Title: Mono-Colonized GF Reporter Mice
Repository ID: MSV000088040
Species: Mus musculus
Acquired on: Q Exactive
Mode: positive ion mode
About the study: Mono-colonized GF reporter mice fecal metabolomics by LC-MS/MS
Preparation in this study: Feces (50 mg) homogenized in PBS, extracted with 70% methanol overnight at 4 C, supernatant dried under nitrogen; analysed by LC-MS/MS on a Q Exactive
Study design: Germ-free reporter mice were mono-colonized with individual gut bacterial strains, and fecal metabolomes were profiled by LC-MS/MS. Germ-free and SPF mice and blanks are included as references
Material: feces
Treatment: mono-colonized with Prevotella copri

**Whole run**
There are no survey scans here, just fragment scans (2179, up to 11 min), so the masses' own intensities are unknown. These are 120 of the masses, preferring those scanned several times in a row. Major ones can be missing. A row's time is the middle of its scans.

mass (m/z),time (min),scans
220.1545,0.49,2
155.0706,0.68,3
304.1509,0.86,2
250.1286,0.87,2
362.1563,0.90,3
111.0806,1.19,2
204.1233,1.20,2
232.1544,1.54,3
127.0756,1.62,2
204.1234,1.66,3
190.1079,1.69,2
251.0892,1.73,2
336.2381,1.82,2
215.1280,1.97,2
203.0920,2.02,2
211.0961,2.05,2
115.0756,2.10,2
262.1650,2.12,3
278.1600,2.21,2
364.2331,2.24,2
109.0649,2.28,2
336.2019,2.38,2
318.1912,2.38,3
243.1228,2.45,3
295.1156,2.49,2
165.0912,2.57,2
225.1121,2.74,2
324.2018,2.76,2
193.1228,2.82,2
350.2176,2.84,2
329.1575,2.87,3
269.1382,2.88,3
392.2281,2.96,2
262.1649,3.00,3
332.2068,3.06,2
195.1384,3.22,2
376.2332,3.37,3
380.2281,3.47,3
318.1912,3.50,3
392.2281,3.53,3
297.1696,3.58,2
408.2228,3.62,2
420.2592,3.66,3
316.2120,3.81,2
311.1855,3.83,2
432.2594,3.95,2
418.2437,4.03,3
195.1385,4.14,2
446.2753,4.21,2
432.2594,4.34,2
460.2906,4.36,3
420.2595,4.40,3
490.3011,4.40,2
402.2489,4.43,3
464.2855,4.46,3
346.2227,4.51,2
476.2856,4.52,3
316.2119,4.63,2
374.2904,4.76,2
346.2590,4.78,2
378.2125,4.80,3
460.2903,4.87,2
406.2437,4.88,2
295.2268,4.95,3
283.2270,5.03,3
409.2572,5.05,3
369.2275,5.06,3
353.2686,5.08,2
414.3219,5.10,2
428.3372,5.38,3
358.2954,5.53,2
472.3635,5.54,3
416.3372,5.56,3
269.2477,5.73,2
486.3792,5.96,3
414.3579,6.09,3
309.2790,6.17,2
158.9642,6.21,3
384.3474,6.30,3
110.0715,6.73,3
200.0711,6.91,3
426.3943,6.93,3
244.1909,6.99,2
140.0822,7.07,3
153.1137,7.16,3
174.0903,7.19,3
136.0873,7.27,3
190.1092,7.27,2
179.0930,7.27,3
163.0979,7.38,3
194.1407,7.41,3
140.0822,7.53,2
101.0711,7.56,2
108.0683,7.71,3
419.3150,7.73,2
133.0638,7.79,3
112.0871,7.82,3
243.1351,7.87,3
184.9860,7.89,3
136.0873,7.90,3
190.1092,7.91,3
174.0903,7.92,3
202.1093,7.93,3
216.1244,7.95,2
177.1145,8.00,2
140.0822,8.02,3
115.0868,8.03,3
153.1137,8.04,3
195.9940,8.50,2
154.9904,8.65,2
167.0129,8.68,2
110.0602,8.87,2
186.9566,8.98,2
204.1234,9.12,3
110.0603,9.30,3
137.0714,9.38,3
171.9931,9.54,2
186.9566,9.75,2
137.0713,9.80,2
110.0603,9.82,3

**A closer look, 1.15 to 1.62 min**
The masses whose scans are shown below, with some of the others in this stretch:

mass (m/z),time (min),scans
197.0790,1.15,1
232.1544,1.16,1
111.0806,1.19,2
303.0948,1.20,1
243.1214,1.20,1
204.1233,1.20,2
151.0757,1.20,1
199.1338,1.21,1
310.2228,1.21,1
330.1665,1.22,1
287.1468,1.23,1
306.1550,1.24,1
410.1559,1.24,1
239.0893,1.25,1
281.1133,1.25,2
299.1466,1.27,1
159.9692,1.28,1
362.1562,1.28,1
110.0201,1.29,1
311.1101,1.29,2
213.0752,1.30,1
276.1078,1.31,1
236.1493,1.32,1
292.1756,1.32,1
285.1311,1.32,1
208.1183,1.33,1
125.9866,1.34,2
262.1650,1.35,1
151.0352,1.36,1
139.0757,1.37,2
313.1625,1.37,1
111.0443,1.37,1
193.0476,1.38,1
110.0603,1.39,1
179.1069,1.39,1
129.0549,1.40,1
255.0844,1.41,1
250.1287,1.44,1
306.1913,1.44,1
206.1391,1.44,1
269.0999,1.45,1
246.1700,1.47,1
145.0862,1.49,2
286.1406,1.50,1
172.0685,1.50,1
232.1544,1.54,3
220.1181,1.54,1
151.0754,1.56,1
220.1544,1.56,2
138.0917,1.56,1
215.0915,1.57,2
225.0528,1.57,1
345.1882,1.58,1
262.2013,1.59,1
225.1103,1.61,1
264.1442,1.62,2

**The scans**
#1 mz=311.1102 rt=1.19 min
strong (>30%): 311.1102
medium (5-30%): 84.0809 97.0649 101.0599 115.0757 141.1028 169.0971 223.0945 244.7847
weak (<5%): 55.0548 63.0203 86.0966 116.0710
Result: Ranked ion formulas (unconfirmed): C11H15N6O5+, score 0.69. If right, neutral C11H14N6O5, [M+H]+. Under C11H15N6O5+: peaks explained: 223.0945 C8H11N6O2+, 169.0971 C8H13N2O2+, 141.1028 C7H13N2O+, 116.0710 C5H10NO2+, 115.0757 C6H11O2+, 101.0599 C5H9O2+, 97.0649 C6H9O+, 86.0966 C5H12N+, 84.0809 C5H10N+, 55.0548 C4H7+. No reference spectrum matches.

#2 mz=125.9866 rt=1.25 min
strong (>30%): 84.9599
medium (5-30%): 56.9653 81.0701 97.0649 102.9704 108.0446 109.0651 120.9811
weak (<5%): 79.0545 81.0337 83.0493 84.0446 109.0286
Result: Reads as calcium adduct ion (CaC3H4NO2+). (p = 0.65)

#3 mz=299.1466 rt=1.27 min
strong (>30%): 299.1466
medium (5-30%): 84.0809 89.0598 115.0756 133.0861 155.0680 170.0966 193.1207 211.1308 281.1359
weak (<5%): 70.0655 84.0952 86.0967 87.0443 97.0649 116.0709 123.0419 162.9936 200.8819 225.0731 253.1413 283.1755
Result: Mass differences fit H2O to 281.1359, CH2O2 to 253.1413. By mass alone: 170.0966 C12H12N+, 133.0861 C6H13O3+, 116.0709 C5H10NO2+, 115.0756 C6H11O2+, 97.0649 C6H9O+, 89.0598 C4H9O2+, 87.0443 C4H7O2+, 86.0967 C5H12N+, 84.0809 C5H10N+, 70.0655 C4H8N+. Possible markers: 133.0861 (polyethylene glycol unit), 89.0598 (polyethylene glycol unit), 84.0809 (lysine or pipecolate immonium). No confident formula. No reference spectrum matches.

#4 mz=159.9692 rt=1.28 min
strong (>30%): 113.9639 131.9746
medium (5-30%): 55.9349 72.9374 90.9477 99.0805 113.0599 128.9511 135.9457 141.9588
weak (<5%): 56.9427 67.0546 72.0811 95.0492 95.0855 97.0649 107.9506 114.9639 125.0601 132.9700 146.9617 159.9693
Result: Reads as inorganic or metal-containing ion. (p = 0.80)

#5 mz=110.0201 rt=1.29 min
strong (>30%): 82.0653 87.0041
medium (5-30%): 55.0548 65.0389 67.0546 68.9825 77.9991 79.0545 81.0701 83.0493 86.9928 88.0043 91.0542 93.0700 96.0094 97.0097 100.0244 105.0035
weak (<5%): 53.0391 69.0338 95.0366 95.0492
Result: Reads as inorganic or metal-containing ion. (p = 0.91)

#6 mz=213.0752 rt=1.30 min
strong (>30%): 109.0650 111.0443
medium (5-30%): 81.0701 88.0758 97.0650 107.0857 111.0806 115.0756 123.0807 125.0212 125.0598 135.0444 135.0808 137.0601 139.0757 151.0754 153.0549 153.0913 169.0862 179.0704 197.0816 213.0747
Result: Tentative composition C10H13O5+. This spectrum alone may not be enough to confirm it. (p = 0.58).
Fragment ions:
81.0701 C6H9+
97.0650 C6H9O+
107.0857 C8H11+
109.0650 C7H9O+
111.0443 C6H7O2+
111.0806 C7H11O+
115.0756 C6H11O2+ (loss of C4H2O3)
125.0598 C7H9O2+ (loss of C3H4O3)
135.0444 C8H7O2+ (loss of C2H6O3)
135.0808 C9H11O+ (loss of CH2O4)
137.0601 C8H9O2+ (loss of C2H4O3)
139.0757 C8H11O2+ (loss of C2H2O3)
151.0754 C9H11O2+ (loss of CH2O3)
153.0549 C8H9O3+ (loss of C2H4O2)
169.0862 C9H13O3+ (loss of CO2)
213.0747 C10H13O5+ (precursor)

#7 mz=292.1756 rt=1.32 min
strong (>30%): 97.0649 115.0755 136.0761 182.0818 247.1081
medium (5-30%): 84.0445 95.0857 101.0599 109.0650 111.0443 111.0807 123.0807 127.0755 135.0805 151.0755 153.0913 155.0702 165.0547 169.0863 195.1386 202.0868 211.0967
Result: Tentative composition C13H26NO6+. This spectrum alone may not be enough to confirm it. (p = 0.53).
Fragment ions:
95.0857 C7H11+
97.0649 C6H9O+
101.0599 C5H9O2+
109.0650 C7H9O+
111.0443 C6H7O2+
111.0807 C7H11O+
115.0755 C6H11O2+
127.0755 C7H11O2+
135.0805 C9H11O+
151.0755 C9H11O2+
153.0913 C9H13O2+
155.0702 C8H11O3+
195.1386 C12H19O2+
211.0967 C11H15O4+

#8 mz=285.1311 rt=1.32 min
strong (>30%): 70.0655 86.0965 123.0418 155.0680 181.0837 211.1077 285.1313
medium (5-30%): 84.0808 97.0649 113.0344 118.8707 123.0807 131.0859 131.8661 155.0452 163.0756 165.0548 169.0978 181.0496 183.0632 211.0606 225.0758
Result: By mass alone: 169.0978 C8H13N2O2+, 131.0859 C10H11+, 113.0344 C4H5N2O2+, 97.0649 C6H9O+, 86.0965 C5H12N+, 84.0808 C5H10N+, 70.0655 C4H8N+. Possible markers: 86.0965 (leucine or isoleucine immonium), 70.0655 (proline immonium). No confident formula. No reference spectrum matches.

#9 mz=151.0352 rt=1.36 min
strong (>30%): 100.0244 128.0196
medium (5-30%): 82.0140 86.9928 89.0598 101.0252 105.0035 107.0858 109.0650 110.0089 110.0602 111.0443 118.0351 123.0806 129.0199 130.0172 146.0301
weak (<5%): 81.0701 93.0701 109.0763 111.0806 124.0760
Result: Reads as magnesium adduct ion (MgC5H7N2O2+). (p = 0.79)

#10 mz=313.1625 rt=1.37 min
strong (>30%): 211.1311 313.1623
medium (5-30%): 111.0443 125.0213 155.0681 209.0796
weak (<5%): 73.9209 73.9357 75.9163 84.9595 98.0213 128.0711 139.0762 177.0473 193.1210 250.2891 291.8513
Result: Tentative composition C14H26NaO6+. (p = 0.70).
Fragment ions:
111.0443 C6H7O2+
125.0213 C4H6NaO3+
139.0762 C8H11O2+
155.0681 C6H12NaO3+
193.1210 C10H18NaO2+
209.0796 C9H14NaO4+
211.1311 C10H20NaO3+
313.1623 C14H26NaO6+ (precursor)

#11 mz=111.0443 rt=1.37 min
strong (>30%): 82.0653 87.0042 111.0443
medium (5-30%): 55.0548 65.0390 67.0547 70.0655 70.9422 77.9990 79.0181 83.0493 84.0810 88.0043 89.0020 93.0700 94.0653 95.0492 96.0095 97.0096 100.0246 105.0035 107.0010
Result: Ion C6H7O2+, likely [M+H]+ of C6H6O2; structure open.

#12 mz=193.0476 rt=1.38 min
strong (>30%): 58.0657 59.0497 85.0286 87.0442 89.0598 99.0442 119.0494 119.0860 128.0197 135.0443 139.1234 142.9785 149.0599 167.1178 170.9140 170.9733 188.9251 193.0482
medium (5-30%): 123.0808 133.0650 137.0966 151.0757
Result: Tentative composition C8H10NaO4+. Another ion of the same compound would help confirm this. Much of the strong signal is not assigned to this ion.

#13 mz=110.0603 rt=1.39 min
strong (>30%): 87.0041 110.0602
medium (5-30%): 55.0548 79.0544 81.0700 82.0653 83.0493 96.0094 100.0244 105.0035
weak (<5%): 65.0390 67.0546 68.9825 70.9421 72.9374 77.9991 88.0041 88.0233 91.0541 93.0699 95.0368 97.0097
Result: Tentative composition C6H8NO+. A better scan would help confirm this.

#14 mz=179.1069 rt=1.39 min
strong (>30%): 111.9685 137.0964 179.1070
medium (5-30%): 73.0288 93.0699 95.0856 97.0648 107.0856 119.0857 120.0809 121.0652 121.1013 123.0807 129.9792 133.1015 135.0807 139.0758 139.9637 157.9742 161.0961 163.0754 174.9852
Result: Mass differences fit H2O to 161.0961, CH2O2 to 133.1015, C2H4O2 to 119.0857. By mass alone: 135.0807 C9H11O+, 133.1015 C10H13+, 121.0652 C8H9O+, 120.0809 C8H10N+, 119.0857 C9H11+, 107.0856 C8H11+, 97.0648 C6H9O+, 95.0856 C7H11+, 93.0699 C7H9+, 73.0288 C3H5O2+. No confident formula. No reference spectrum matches.

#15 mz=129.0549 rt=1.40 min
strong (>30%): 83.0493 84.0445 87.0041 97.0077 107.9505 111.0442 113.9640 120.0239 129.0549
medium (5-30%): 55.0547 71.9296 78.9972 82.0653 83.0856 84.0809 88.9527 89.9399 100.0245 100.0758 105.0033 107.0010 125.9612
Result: Mass differences fit H2O to 111.0442, CH2O2 to 83.0493, C2H2O3 to 55.0547. By mass alone: 111.0442 C6H7O2+, 84.0445 C4H6NO+, 83.0493 C5H7O+, 55.0547 C4H7+. Possible markers: 84.0445 (glutamate or glutamine fragment). No confident formula. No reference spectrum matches.

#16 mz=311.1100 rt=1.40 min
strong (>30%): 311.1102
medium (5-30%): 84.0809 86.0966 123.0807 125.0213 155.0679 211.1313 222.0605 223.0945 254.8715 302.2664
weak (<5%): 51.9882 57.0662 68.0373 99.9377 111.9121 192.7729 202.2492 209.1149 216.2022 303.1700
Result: By mass alone: 86.0966 C5H12N+, 84.0809 C5H10N+. Possible markers: 86.0966 (leucine or isoleucine immonium), 84.0809 (lysine or pipecolate immonium). No confident formula. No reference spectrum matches.

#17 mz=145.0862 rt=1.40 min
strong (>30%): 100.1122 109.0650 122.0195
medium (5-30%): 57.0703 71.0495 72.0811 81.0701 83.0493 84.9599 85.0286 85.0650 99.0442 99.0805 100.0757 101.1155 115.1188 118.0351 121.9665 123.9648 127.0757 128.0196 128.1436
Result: Ion C7H13O3+, likely [M+H]+ of C7H12O3; structure open. Much of the strong signal is not assigned to this ion.

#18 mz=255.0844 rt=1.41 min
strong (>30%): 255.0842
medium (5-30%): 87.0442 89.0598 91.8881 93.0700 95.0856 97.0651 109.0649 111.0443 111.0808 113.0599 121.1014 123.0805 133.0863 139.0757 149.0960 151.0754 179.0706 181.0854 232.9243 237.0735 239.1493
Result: Tentative composition C10H16NaO6+. (p = 0.55).
Fragment ions:
87.0442 C4H7O2+
89.0598 C4H9O2+
93.0700 C7H9+
95.0856 C7H11+
97.0651 C6H9O+
109.0649 C7H9O+
111.0443 C6H7O2+
111.0808 C7H11O+
113.0599 C6H9O2+
133.0863 C6H13O3+
139.0757 C8H11O2+
151.0754 C9H11O2+
179.0706 C10H11O3+
181.0854 C10H13O3+
237.0735 C10H14NaO5+ (loss of H2O)
255.0842 C10H16NaO6+ (precursor)

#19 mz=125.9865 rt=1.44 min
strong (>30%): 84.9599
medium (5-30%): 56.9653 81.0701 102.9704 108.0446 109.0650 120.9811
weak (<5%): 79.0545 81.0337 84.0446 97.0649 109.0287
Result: Reads as calcium adduct ion (CaC3H4NO2+). (p = 0.65)

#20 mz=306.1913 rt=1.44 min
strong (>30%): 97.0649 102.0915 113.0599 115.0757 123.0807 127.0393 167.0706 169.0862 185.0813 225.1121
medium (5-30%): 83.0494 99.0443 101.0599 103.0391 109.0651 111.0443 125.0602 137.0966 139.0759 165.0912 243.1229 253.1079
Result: Tentative composition C14H28NO6+. A better scan would help confirm this. (p = 0.77).
Fragment ions:
83.0494 C5H7O+
97.0649 C6H9O+
99.0443 C5H7O2+
101.0599 C5H9O2+
103.0391 C4H7O3+
109.0651 C7H9O+
111.0443 C6H7O2+
113.0599 C6H9O2+
115.0757 C6H11O2+
125.0602 C7H9O2+
127.0393 C6H7O3+
139.0759 C8H11O2+
165.0912 C10H13O2+
167.0706 C9H11O3+
225.1121 C12H17O4+
243.1229 C12H19O5+

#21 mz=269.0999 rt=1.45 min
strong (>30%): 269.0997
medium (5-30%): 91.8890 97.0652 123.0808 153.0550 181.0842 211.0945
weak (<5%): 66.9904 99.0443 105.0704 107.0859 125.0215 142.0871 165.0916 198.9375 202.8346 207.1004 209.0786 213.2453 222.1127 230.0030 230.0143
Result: Tentative composition C11H18NaO6+. (p = 0.70).
Candidates for C11H18O6 [M+Na]+, with the chance of each:
1-O,1-O-diethyl 3-O-methyl propane-1,1,3-tricarboxylate, CCOC(=O)C(CCC(=O)OC)C(=O)OCC 14%
something else 86%
Fragment ions:
97.0652 C6H9O+
99.0443 C5H7O2+
105.0704 C8H9+
107.0859 C8H11+
125.0215 C4H6NaO3+
153.0550 C8H9O3+
165.0916 C10H13O2+
181.0842 C8H14NaO3+ (loss of C3H4O3)
207.1004 C10H16NaO3+ (loss of CH2O3)
209.0786 C9H14NaO4+ (loss of C2H4O2)
211.0945 C9H16NaO4+ (loss of C2H2O2)
269.0997 C11H18NaO6+ (precursor)

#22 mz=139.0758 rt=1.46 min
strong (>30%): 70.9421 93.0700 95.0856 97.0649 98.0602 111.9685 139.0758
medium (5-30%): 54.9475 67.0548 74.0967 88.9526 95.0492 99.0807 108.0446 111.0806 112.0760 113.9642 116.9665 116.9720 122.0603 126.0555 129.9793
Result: Ion formula C8H11O2+; adduct and structure open. A better scan would help confirm this.

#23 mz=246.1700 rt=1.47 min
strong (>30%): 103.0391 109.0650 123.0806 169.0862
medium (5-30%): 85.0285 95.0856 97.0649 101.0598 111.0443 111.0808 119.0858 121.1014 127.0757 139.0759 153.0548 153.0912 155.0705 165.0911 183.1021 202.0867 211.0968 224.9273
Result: Ion C12H24NO4+, likely [M+NH4]+ of C12H20O4; structure open. (p = 0.86).
Fragment ions:
85.0285 C4H5O2+
95.0856 C7H11+
97.0649 C6H9O+
101.0598 C5H9O2+
103.0391 C4H7O3+
109.0650 C7H9O+
111.0443 C6H7O2+
111.0808 C7H11O+
119.0858 C9H11+
127.0757 C7H11O2+
153.0912 C9H13O2+
165.0911 C10H13O2+
169.0862 C9H13O3+
183.1021 C10H15O3+

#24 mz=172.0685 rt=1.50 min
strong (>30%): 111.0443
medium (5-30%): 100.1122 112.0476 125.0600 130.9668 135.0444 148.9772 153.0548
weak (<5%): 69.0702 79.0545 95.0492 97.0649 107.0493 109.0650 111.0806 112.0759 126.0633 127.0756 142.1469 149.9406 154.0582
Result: Ion C8H11O4+, likely [M+H]+ of C8H10O4; structure open. What was isolated is the M+1 isotope of that ion. (p = 0.91)

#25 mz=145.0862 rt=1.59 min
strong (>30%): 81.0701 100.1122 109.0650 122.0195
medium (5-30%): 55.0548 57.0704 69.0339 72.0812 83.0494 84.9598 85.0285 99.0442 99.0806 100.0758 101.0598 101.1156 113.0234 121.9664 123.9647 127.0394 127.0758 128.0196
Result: Ion C7H13O3+, likely [M+H]+ of C7H12O3; structure open. Much of the strong signal is not assigned to this ion.

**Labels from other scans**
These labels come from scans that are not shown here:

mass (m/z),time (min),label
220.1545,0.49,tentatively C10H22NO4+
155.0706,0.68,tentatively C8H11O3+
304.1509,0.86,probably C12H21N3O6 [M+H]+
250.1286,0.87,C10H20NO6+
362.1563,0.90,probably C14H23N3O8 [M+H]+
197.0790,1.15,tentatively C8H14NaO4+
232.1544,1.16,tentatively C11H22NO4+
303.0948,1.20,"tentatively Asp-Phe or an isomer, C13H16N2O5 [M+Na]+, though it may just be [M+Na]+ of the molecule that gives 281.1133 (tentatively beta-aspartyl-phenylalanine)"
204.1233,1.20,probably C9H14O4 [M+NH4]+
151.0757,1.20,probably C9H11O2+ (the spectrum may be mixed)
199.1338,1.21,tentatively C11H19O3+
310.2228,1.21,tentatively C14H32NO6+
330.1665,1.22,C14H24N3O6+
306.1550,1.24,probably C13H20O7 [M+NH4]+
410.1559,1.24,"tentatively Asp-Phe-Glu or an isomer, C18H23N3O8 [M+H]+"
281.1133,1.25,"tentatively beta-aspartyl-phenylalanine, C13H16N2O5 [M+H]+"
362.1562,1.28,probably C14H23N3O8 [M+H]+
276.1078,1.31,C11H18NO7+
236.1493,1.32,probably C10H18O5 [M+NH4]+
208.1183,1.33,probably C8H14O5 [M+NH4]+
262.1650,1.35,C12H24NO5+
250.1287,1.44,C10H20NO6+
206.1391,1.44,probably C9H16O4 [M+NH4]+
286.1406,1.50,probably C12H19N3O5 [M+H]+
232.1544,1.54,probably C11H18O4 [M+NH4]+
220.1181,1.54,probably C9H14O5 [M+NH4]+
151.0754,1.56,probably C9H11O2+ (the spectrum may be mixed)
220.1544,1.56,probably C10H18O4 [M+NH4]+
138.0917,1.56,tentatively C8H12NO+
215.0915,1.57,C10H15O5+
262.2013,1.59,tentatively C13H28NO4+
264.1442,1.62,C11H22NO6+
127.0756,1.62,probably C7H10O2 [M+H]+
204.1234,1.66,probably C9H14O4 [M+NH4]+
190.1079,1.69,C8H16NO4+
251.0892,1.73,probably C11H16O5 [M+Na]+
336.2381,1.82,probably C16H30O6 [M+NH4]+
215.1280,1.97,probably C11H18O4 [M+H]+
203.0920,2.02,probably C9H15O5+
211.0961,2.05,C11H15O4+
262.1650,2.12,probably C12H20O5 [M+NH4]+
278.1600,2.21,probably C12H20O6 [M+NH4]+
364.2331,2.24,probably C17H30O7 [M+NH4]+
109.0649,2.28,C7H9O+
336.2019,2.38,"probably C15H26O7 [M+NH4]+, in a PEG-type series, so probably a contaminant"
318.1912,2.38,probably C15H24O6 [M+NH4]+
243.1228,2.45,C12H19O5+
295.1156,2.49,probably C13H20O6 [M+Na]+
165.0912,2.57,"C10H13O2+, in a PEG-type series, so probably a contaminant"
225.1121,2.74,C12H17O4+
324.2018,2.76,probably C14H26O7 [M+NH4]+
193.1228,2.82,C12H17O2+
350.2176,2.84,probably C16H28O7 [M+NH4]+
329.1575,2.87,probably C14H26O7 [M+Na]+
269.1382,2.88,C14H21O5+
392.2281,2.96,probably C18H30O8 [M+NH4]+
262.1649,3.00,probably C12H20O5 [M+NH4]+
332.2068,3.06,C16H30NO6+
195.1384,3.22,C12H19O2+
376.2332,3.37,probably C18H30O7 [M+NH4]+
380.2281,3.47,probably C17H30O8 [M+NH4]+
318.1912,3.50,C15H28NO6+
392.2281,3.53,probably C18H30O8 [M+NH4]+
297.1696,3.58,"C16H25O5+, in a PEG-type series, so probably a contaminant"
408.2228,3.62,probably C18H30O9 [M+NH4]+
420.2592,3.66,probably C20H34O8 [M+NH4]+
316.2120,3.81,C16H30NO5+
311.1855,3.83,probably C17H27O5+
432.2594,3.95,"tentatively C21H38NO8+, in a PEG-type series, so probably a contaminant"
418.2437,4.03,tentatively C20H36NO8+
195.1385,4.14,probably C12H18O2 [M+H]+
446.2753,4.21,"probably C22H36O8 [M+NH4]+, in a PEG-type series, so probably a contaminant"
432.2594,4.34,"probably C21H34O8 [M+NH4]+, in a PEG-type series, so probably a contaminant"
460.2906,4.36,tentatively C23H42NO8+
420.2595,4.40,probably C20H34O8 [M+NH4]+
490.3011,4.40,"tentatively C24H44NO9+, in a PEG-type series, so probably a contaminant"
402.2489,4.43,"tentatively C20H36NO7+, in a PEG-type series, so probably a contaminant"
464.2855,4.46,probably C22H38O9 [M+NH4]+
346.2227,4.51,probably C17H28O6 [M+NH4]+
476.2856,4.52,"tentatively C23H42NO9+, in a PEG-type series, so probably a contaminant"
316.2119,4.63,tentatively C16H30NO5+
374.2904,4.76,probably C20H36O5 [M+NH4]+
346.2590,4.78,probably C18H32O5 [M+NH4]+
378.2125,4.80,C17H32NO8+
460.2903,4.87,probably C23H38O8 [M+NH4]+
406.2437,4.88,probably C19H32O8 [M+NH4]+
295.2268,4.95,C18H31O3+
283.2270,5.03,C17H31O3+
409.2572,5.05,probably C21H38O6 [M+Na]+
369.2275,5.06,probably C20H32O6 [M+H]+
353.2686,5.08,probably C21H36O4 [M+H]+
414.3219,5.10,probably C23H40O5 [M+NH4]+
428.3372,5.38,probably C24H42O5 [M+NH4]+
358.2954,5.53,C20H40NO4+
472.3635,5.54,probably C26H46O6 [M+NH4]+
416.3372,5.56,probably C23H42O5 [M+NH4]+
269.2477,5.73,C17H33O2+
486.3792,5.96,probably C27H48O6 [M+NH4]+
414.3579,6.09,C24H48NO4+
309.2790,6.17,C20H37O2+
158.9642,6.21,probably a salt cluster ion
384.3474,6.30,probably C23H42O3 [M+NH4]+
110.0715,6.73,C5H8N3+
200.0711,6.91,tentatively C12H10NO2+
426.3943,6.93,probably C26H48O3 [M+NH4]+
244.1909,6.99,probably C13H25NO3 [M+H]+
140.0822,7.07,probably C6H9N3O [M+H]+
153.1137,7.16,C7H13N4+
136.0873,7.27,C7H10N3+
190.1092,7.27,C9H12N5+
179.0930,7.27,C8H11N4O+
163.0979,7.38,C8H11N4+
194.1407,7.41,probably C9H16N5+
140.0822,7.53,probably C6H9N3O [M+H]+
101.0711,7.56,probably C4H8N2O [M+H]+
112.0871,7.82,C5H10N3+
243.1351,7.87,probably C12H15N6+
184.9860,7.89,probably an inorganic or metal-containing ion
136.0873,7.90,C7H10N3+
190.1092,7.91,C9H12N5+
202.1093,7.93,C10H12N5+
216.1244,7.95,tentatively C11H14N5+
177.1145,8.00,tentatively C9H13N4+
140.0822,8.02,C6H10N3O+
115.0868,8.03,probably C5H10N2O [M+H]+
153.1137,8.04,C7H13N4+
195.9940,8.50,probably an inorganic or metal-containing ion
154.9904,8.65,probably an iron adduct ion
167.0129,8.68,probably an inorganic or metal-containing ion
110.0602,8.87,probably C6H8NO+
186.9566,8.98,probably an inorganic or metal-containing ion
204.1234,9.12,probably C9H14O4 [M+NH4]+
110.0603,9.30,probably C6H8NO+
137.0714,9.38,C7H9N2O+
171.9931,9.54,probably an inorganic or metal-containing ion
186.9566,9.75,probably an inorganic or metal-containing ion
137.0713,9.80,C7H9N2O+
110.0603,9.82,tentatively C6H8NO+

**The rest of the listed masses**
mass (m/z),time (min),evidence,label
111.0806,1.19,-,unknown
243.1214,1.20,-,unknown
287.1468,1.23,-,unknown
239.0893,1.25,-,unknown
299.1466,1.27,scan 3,unknown
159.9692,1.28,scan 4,probably an inorganic or metal-containing ion
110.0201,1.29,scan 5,probably an inorganic or metal-containing ion
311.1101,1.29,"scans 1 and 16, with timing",probably [M+Na]+ of the molecule that gives 306.1550 (C13H20O7)
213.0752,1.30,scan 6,tentatively C10H13O5+
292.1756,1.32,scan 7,tentatively C13H26NO6+
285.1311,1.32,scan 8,unknown
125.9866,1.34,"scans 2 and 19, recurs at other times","probably a calcium adduct ion (perhaps background, or a peak's tail)"
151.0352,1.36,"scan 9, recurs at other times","probably a magnesium adduct ion (perhaps background, or a peak's tail)"
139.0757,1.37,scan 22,probably C8H11O2+
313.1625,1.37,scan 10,tentatively C14H26NaO6+
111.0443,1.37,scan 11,probably C6H6O2 [M+H]+
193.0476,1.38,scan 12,tentatively C8H10NaO4+ (the spectrum may be mixed)
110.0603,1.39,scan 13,tentatively C6H8NO+
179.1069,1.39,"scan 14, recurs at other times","unknown (perhaps background, or a peak's tail)"
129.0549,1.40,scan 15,unknown
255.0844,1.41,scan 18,tentatively C10H16NaO6+
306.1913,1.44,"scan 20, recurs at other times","tentatively C14H28NO6+ (perhaps background, or a peak's tail)"
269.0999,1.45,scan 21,tentatively C11H18NaO6+
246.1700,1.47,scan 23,probably C12H20O4 [M+NH4]+
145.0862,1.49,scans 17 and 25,probably C7H12O3 [M+H]+ (the spectrum may be mixed)
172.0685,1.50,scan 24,perhaps an isotope peak of C8H11O4+
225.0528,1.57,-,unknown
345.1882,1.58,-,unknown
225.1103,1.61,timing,probably [M+Na]+ of the molecule that gives 220.1544 (C10H18O4)
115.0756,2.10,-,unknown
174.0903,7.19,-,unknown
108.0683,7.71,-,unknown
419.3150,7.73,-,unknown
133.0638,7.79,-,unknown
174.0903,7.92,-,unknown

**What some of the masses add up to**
- At 1.24 min, 2 masses probably come from one molecule, C13H20O7: 306.1550 [M+NH4]+ and 311.1101 [M+Na]+.
- At 1.56 min, 2 masses probably come from one molecule, C10H18O4: 220.1544 [M+NH4]+ and 225.1103 [M+Na]+.